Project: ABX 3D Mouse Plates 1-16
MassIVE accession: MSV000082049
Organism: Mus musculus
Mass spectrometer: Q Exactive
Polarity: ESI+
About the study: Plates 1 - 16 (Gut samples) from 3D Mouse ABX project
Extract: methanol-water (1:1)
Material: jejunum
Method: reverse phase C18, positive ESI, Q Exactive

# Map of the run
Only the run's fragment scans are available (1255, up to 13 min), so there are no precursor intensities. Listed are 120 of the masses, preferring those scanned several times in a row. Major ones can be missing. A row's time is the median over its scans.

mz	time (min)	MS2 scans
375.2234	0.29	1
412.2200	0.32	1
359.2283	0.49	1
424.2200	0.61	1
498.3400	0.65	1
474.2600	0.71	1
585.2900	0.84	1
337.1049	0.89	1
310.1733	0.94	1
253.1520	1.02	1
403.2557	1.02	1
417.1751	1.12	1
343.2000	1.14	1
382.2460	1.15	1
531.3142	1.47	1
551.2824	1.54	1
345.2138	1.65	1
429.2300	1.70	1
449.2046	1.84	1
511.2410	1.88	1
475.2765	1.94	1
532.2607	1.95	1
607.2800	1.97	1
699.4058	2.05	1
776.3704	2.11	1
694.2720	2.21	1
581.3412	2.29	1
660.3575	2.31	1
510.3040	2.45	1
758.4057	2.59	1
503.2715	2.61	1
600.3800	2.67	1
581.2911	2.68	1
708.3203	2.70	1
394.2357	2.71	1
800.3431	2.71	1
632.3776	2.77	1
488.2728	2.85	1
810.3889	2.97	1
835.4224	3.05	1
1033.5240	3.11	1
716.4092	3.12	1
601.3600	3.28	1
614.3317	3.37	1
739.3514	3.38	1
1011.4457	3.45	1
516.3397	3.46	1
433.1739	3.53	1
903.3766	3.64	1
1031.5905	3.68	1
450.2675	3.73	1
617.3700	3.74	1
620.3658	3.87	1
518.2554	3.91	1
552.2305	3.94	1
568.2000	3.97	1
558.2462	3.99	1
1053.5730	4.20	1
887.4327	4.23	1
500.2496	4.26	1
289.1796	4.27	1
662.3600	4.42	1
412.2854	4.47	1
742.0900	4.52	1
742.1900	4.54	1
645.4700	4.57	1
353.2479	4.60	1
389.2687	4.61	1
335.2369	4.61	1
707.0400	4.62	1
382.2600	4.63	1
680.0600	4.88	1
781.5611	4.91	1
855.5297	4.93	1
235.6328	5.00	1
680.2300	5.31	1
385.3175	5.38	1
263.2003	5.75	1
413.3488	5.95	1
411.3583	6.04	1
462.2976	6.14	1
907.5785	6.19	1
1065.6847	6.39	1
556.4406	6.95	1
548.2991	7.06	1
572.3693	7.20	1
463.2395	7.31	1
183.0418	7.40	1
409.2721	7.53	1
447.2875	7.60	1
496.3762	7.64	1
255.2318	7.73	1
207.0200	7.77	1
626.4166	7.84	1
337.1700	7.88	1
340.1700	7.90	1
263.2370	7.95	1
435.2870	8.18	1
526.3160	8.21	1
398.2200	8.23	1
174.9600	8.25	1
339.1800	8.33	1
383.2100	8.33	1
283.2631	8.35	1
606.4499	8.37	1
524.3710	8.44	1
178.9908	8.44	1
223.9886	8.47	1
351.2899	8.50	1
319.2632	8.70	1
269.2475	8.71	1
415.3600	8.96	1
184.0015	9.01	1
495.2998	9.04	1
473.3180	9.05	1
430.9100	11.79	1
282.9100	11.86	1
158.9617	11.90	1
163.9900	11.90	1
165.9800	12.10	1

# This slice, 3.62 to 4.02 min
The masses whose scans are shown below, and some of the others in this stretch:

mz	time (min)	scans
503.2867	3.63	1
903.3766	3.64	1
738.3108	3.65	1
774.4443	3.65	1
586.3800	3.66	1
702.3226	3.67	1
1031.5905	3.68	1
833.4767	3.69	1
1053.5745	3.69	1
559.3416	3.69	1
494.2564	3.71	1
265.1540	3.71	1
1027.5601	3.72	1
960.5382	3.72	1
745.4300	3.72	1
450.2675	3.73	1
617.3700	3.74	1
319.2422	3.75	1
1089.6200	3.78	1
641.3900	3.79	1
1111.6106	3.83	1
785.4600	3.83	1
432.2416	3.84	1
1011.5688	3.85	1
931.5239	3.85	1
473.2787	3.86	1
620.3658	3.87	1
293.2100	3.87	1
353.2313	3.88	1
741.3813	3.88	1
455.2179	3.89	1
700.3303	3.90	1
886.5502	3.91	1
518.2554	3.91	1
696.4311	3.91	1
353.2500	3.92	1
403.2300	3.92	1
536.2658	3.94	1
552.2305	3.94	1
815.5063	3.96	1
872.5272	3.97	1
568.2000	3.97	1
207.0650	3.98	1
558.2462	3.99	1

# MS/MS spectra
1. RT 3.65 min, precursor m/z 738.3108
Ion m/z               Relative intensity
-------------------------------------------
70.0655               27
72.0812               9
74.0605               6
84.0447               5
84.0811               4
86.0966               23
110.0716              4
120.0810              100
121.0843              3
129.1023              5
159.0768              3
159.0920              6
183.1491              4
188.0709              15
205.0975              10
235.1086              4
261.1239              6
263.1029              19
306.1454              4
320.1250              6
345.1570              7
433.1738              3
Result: Likely formula C35H43N7O11 ([M+H]+, ion C35H44N7O11+). Estimated probability 0.92. Class: Polypeptides.
Peaks: 70.0655: C4H8N+ | 72.0812: C4H10N+ | 74.0605: C3H8NO+ | 84.0447: C4H6NO+ | 86.0966: C5H12N+ | 120.0810: C8H10N+ | 159.0920: C10H11N2+ | 188.0709: C11H10NO2+ | 205.0975: C11H13N2O2+ | 235.1086: C12H15N2O3+ | 261.1239: C14H17N2O3+ | 263.1029: C13H15N2O4+ | 345.1570: C17H21N4O4+

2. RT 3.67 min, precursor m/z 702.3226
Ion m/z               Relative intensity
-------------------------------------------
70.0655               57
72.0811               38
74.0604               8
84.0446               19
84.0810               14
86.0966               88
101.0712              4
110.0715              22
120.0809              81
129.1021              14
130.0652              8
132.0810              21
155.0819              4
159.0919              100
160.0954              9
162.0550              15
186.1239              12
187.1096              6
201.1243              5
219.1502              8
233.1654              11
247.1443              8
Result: By mass alone: 159.0919 C10H11N2+, 132.0810 C9H10N+, 130.0652 C9H8N+, 120.0809 C8H10N+, 110.0715 C5H8N3+, 86.0966 C5H12N+, 84.0810 C5H10N+, 84.0446 C4H6NO+, 74.0604 C3H8NO+, 72.0811 C4H10N+, 70.0655 C4H8N+. Often a marker: 159.0919 (tryptophan immonium), 120.0809 (phenylalanine immonium), 110.0715 (histidine immonium); isomers are possible. No formula scored well. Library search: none.

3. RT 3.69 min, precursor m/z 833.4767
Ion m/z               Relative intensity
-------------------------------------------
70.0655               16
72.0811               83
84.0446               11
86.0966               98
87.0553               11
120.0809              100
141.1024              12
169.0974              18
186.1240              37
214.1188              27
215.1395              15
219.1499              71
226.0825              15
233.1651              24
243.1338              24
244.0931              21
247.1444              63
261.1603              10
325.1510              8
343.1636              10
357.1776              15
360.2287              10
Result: Likely formula C40H64N8O11 ([M+H]+, ion C40H65N8O11+). Estimated probability 0.90. Class: Carboxylic acids and derivatives.
Peaks: 70.0655: C4H8N+ | 72.0811: C4H10N+ | 84.0446: C4H6NO+ | 86.0966: C5H12N+ | 87.0553: C3H7N2O+ | 120.0809: C8H10N+ | 141.1024: C7H13N2O+ | 169.0974: C8H13N2O2+ | 186.1240: C8H16N3O2+ | 214.1188: C9H16N3O3+ | 215.1395: C10H19N2O3+ | 219.1499: C13H19N2O+ | 226.0825: C9H12N3O4+ | 233.1651: C14H21N2O+ | 243.1338: C11H19N2O4+ | 244.0931: C9H14N3O5+ | 247.1444: C14H19N2O2+ | 261.1603: C15H21N2O2+ | 343.1636: C15H19N8O2+ | 360.2287: C20H30N3O3+

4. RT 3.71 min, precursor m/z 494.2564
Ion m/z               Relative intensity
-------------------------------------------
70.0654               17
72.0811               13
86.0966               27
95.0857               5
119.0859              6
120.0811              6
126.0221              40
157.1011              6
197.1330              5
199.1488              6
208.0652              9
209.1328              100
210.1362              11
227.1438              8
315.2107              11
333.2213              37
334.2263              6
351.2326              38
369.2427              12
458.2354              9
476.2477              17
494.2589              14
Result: Best ion formula, uncertain: C26H40NO6S+. Estimated probability 0.58. Class: Steroids and steroid derivatives.
Peaks: 70.0654: C4H8N+ | 72.0811: C4H10N+ | 86.0966: C5H12N+ | 95.0857: C7H11+ | 119.0859: C9H11+ | 120.0811: C8H10N+ | 126.0221: C2H8NO3S+ | 157.1011: C12H13+ | 197.1330: C15H17+ | 199.1488: C15H19+ | 209.1328: C16H17+ | 227.1438: C16H19O+ | 315.2107: C24H27+ | 333.2213: C24H29O+ | 351.2326: C24H31O2+ | 369.2427: C24H33O3+ | 458.2354: C26H36NO4S+ loss of 2 H2O | 476.2477: C26H38NO5S+ loss of H2O | 494.2589: precursor

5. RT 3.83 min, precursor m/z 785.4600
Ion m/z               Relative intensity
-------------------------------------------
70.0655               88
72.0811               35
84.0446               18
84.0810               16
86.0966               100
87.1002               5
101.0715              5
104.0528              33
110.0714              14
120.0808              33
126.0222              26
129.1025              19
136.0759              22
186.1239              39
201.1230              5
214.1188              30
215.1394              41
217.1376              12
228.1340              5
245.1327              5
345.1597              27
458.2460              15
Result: By mass alone: 136.0759 C8H10NO+, 120.0808 C8H10N+, 110.0714 C5H8N3+, 86.0966 C5H12N+, 84.0810 C5H10N+, 84.0446 C4H6NO+, 72.0811 C4H10N+, 70.0655 C4H8N+. Often a marker: 136.0759 (tyrosine immonium), 120.0808 (phenylalanine immonium), 86.0966 (leucine or isoleucine immonium); isomers are possible. No formula scored well. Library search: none.

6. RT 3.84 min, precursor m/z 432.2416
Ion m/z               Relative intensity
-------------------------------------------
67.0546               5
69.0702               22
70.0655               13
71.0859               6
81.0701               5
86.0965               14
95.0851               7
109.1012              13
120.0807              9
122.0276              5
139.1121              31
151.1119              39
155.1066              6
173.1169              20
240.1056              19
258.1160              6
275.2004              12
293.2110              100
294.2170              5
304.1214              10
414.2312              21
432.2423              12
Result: Best ion formula, uncertain: C21H38NO6S+. Another ion of the same compound would help confirm this. Estimated probability 0.80.
Peaks: 67.0546: C5H7+ | 69.0702: C5H9+ | 70.0655: C4H8N+ | 71.0859: C5H11+ | 81.0701: C6H9+ | 86.0965: C5H12N+ | 95.0851: C7H11+ | 109.1012: C8H13+ | 120.0807: C8H10N+ | 122.0276: C3H8NO2S+ | 139.1121: C9H15O+ | 151.1119: C10H15O+ | 155.1066: C9H15O2+ | 173.1169: C9H17O3+ | 240.1056: C12H18NO2S+ | 258.1160: C12H20NO3S+ | 275.2004: C18H27O2+ | 293.2110: C18H29O3+ | 304.1214: C13H22NO5S+ | 414.2312: C21H36NO5S+ loss of H2O | 432.2423: precursor

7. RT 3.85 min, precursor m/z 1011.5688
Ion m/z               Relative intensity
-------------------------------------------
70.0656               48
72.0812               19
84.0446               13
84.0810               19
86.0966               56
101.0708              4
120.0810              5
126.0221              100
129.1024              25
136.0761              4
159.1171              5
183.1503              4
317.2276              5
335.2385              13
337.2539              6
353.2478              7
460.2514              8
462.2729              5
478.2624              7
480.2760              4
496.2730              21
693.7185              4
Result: By mass alone: 86.0966 C5H12N+, 84.0810 C5H10N+, 84.0446 C4H6NO+, 72.0812 C4H10N+, 70.0656 C4H8N+. Often a marker: 86.0966 (leucine or isoleucine immonium), 84.0810 (lysine or pipecolate immonium), 70.0656 (proline immonium); isomers are possible. No formula scored well. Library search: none.

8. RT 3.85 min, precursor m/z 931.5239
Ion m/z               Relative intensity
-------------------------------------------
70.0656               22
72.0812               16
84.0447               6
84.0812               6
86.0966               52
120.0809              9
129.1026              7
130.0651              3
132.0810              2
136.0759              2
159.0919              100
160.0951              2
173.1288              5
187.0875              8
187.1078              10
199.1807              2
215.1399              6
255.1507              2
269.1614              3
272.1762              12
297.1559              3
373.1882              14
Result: The ion is C44H71N10O12+. This scan alone may not settle the call. Estimated probability 0.92.
Peaks: 70.0656: C4H8N+ | 72.0812: C4H10N+ | 84.0447: C4H6NO+ | 84.0812: C5H10N+ | 86.0966: C5H12N+ | 120.0809: C8H10N+ | 159.0919: C10H11N2+ | 173.1288: C8H17N2O2+ | 187.0875: C11H11N2O+ | 187.1078: C8H15N2O3+ | 215.1399: C10H19N2O3+ | 272.1762: C16H22N3O+

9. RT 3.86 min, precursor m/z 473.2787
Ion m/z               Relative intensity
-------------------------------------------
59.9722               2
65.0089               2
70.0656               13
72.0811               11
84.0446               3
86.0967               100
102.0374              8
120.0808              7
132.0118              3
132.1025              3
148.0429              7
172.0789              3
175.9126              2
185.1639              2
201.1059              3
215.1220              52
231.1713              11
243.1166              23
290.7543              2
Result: By mass alone: 120.0808 C8H10N+, 86.0967 C5H12N+, 72.0811 C4H10N+, 70.0656 C4H8N+. Often a marker: 86.0967 (leucine or isoleucine immonium); isomers are possible. Ranked ion formulas (unconfirmed): C22H41N4O5S+, score 0.11. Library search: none.

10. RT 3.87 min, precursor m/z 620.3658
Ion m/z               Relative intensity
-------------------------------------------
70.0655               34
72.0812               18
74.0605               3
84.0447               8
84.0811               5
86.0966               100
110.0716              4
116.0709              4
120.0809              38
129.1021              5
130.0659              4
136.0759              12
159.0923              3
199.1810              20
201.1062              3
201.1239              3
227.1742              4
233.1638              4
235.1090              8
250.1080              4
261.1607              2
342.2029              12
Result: Likely formula C31H49N5O8 ([M+H]+, ion C31H50N5O8+). Estimated probability 0.89.
Peaks: 70.0655: C4H8N+ | 72.0812: C4H10N+ | 84.0447: C4H6NO+ | 84.0811: C5H10N+ | 86.0966: C5H12N+ | 110.0716: C5H8N3+ | 116.0709: C5H10NO2+ | 120.0809: C8H10N+ | 130.0659: C9H8N+ | 136.0759: C8H10NO+ | 199.1810: C11H23N2O+ | 235.1090: C12H15N2O3+ | 250.1080: C13H16NO4+ | 342.2029: C16H28N3O5+

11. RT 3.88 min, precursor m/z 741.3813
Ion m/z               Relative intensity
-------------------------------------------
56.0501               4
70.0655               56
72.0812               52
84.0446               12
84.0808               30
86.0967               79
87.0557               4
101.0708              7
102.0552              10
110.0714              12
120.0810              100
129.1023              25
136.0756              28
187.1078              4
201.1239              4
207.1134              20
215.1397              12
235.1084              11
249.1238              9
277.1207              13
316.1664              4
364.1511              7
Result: By mass alone: 136.0756 C8H10NO+, 120.0810 C8H10N+, 110.0714 C5H8N3+, 102.0552 C4H8NO2+, 101.0708 C4H9N2O+, 86.0967 C5H12N+, 84.0808 C5H10N+, 84.0446 C4H6NO+, 72.0812 C4H10N+, 70.0655 C4H8N+. Often a marker: 136.0756 (tyrosine immonium), 120.0810 (phenylalanine immonium), 86.0967 (leucine or isoleucine immonium); isomers are possible. Ranked ion formulas (unconfirmed): C37H53N6O10+, score 0.09. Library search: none.

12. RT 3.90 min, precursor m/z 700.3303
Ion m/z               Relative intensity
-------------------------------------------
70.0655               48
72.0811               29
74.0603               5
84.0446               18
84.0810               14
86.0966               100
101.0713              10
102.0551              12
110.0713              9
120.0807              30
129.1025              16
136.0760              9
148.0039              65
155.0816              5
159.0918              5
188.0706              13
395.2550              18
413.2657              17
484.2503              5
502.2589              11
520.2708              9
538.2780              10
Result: Mass differences fit C6H10O5 to 538.2780. By mass alone: 136.0760 C8H10NO+, 120.0807 C8H10N+, 110.0713 C5H8N3+, 102.0551 C4H8NO2+, 101.0713 C4H9N2O+, 86.0966 C5H12N+, 84.0810 C5H10N+, 84.0446 C4H6NO+, 74.0603 C3H8NO+, 72.0811 C4H10N+, 70.0655 C4H8N+. Often a marker: 120.0807 (phenylalanine immonium), 86.0966 (leucine or isoleucine immonium), 84.0446 (glutamate or glutamine fragment); isomers are possible. Ranked ion formulas (unconfirmed): C39H44F2N5O5+, score 0.48. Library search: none.

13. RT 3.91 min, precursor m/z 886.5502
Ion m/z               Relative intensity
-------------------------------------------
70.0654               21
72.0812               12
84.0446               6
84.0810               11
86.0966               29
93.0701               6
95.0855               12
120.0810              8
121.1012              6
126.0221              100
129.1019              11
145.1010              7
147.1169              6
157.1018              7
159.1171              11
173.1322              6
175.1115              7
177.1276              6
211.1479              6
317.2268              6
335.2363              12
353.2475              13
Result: By mass alone: 173.1322 C13H17+, 159.1171 C12H15+, 157.1018 C12H13+, 147.1169 C11H15+, 145.1010 C11H13+, 121.1012 C9H13+, 120.0810 C8H10N+, 95.0855 C7H11+, 93.0701 C7H9+, 86.0966 C5H12N+, 84.0810 C5H10N+, 84.0446 C4H6NO+, 72.0812 C4H10N+, 70.0654 C4H8N+. Often a marker: 86.0966 (leucine or isoleucine immonium), 70.0654 (proline immonium); isomers are possible. No formula scored well. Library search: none.

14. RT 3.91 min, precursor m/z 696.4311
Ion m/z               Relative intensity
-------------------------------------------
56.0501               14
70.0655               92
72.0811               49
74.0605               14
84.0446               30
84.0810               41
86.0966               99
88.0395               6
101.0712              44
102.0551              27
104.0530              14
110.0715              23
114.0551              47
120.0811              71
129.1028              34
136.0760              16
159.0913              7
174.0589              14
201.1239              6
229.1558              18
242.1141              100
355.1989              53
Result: Best ion formula, uncertain: C33H58N7O9+. Estimated probability 0.69.
Peaks: 56.0501: C3H6N+ | 70.0655: C4H8N+ | 72.0811: C4H10N+ | 74.0605: C3H8NO+ | 84.0446: C4H6NO+ | 84.0810: C5H10N+ | 86.0966: C5H12N+ | 88.0395: C3H6NO2+ | 101.0712: C4H9N2O+ | 102.0551: C4H8NO2+ | 110.0715: C5H8N3+ | 114.0551: C5H8NO2+ | 120.0811: C8H10N+ | 136.0760: C8H10NO+ | 159.0913: C10H11N2+ | 201.1239: C9H17N2O3+ | 229.1558: C11H21N2O3+ | 242.1141: C10H16N3O4+ | 355.1989: C16H27N4O5+

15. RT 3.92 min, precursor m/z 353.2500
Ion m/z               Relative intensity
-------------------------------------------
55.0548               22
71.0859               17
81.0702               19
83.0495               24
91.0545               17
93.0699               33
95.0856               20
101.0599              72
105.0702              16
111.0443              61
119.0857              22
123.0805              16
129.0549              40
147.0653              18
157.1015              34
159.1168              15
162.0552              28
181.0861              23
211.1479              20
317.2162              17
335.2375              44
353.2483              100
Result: Best ion formula, uncertain: C24H33O2+. Estimated probability 0.66.
Peaks: 55.0548: C4H7+ | 71.0859: C5H11+ | 81.0702: C6H9+ | 83.0495: C5H7O+ | 91.0545: C7H7+ | 93.0699: C7H9+ | 95.0856: C7H11+ | 101.0599: C5H9O2+ | 105.0702: C8H9+ | 111.0443: C6H7O2+ | 119.0857: C9H11+ | 123.0805: C8H11O+ | 157.1015: C12H13+ | 159.1168: C12H15+ | 211.1479: C16H19+ | 335.2375: C24H31O+ loss of H2O | 353.2483: precursor

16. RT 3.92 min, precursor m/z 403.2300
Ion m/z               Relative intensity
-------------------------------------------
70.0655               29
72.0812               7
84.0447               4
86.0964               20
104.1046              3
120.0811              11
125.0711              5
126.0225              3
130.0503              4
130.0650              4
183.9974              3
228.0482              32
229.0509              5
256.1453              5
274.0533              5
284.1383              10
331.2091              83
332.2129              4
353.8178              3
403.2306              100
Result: By mass alone: 130.0503 C5H8NO3+, 125.0711 C6H9N2O+, 120.0811 C8H10N+, 86.0964 C5H12N+, 72.0812 C4H10N+, 70.0655 C4H8N+. Often a marker: 86.0964 (leucine or isoleucine immonium), 70.0655 (proline immonium); isomers are possible. No formula scored well. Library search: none.

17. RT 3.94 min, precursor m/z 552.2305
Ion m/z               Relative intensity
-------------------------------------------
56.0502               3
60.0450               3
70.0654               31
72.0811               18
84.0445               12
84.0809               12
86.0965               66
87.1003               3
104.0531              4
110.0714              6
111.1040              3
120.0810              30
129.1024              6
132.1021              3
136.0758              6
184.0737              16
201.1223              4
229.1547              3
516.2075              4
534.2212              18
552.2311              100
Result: Mass differences fit H2O to 534.2212. By mass alone: 136.0758 C8H10NO+, 120.0810 C8H10N+, 110.0714 C5H8N3+, 86.0965 C5H12N+, 84.0809 C5H10N+, 84.0445 C4H6NO+, 72.0811 C4H10N+, 70.0654 C4H8N+. Often a marker: 120.0810 (phenylalanine immonium), 84.0809 (lysine or pipecolate immonium), 84.0445 (glutamate or glutamine fragment); isomers are possible. Ranked ion formulas (unconfirmed): C24H34N5O10+, score 0.45. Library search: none.

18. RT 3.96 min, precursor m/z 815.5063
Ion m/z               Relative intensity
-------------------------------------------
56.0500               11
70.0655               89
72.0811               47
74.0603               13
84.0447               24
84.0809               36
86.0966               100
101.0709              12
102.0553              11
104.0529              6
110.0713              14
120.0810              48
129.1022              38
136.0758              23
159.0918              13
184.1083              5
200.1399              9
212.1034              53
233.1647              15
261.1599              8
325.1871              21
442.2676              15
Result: By mass alone: 159.0918 C10H11N2+, 136.0758 C8H10NO+, 120.0810 C8H10N+, 110.0713 C5H8N3+, 102.0553 C4H8NO2+, 101.0709 C4H9N2O+, 86.0966 C5H12N+, 84.0809 C5H10N+, 84.0447 C4H6NO+, 74.0603 C3H8NO+, 72.0811 C4H10N+, 70.0655 C4H8N+, 56.0500 C3H6N+. Often a marker: 136.0758 (tyrosine immonium), 120.0810 (phenylalanine immonium), 86.0966 (leucine or isoleucine immonium); isomers are possible. No formula scored well. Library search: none.

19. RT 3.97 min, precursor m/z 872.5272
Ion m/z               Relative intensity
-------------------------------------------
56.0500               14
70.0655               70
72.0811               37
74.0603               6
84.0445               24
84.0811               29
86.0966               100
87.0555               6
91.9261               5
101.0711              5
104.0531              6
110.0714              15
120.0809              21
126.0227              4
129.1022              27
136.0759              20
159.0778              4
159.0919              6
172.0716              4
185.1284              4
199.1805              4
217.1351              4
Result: By mass alone: 159.0919 C10H11N2+, 136.0759 C8H10NO+, 120.0809 C8H10N+, 110.0714 C5H8N3+, 87.0555 C3H7N2O+, 86.0966 C5H12N+, 84.0811 C5H10N+, 84.0445 C4H6NO+, 74.0603 C3H8NO+, 72.0811 C4H10N+, 70.0655 C4H8N+, 56.0500 C3H6N+. Often a marker: 136.0759 (tyrosine immonium), 120.0809 (phenylalanine immonium), 86.0966 (leucine or isoleucine immonium); isomers are possible. No formula scored well. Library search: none.

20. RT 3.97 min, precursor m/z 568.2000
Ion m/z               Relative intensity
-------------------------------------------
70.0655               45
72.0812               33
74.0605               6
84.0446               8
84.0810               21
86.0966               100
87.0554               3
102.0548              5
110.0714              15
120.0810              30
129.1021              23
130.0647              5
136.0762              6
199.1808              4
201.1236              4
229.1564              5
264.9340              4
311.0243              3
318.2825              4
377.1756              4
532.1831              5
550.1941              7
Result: By mass alone: 136.0762 C8H10NO+, 120.0810 C8H10N+, 110.0714 C5H8N3+, 102.0548 C4H8NO2+, 86.0966 C5H12N+, 84.0810 C5H10N+, 84.0446 C4H6NO+, 74.0605 C3H8NO+, 72.0812 C4H10N+, 70.0655 C4H8N+. Often a marker: 120.0810 (phenylalanine immonium), 110.0714 (histidine immonium), 86.0966 (leucine or isoleucine immonium); isomers are possible. No formula scored well. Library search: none.

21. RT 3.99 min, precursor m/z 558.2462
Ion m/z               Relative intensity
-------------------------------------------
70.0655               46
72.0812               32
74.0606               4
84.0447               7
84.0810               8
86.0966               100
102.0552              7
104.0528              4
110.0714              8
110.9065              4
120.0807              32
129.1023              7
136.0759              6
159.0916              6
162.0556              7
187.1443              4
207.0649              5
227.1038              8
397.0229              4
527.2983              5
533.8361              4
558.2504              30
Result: By mass alone: 159.0916 C10H11N2+, 136.0759 C8H10NO+, 120.0807 C8H10N+, 110.0714 C5H8N3+, 102.0552 C4H8NO2+, 86.0966 C5H12N+, 84.0810 C5H10N+, 84.0447 C4H6NO+, 72.0812 C4H10N+, 70.0655 C4H8N+. Often a marker: 120.0807 (phenylalanine immonium), 86.0966 (leucine or isoleucine immonium), 70.0655 (proline immonium); isomers are possible. No formula scored well. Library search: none.

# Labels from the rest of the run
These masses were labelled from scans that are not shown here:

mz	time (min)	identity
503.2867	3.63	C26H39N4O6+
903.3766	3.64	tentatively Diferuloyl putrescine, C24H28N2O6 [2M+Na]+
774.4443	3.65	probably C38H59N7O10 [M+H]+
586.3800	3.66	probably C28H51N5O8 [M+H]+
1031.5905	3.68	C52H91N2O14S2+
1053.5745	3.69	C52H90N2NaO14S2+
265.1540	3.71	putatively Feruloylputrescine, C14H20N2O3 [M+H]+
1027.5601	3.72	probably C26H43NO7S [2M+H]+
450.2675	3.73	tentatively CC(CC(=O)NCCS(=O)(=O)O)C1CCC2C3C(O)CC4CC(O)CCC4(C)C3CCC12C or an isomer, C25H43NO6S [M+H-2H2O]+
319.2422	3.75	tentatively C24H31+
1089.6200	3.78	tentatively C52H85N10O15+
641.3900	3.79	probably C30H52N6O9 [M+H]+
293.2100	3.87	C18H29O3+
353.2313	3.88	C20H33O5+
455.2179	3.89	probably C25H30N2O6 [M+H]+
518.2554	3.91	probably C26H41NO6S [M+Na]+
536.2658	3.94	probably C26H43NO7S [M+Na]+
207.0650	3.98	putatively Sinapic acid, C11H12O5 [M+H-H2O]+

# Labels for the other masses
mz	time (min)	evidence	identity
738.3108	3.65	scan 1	probably C35H43N7O11 [M+H]+
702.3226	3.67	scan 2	unknown
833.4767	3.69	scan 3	probably C40H64N8O11 [M+H]+
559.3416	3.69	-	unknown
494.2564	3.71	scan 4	tentatively C26H40NO6S+
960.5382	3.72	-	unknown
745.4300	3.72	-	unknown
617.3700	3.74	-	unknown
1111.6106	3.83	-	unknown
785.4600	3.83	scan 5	unknown
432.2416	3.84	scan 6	tentatively C21H38NO6S+
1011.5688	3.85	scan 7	unknown
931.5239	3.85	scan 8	probably C44H71N10O12+
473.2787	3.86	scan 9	unknown
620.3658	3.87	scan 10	probably C31H49N5O8 [M+H]+
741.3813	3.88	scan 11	unknown
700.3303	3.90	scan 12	unknown
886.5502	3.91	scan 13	unknown
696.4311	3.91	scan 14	tentatively C33H58N7O9+
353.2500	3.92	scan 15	tentatively C24H33O2+
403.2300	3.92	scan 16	unknown
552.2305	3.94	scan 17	unknown
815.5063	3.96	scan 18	unknown
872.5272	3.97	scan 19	unknown
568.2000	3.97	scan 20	unknown
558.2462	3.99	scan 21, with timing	probably [M+2Na-H]+ of the molecule that gives 536.2658 (C26H43NO7S)

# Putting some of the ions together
- At 3.94 min, 2 masses probably come from one molecule, C26H43NO7S: 536.2658 [M+Na]+ and 558.2462 [M+2Na-H]+.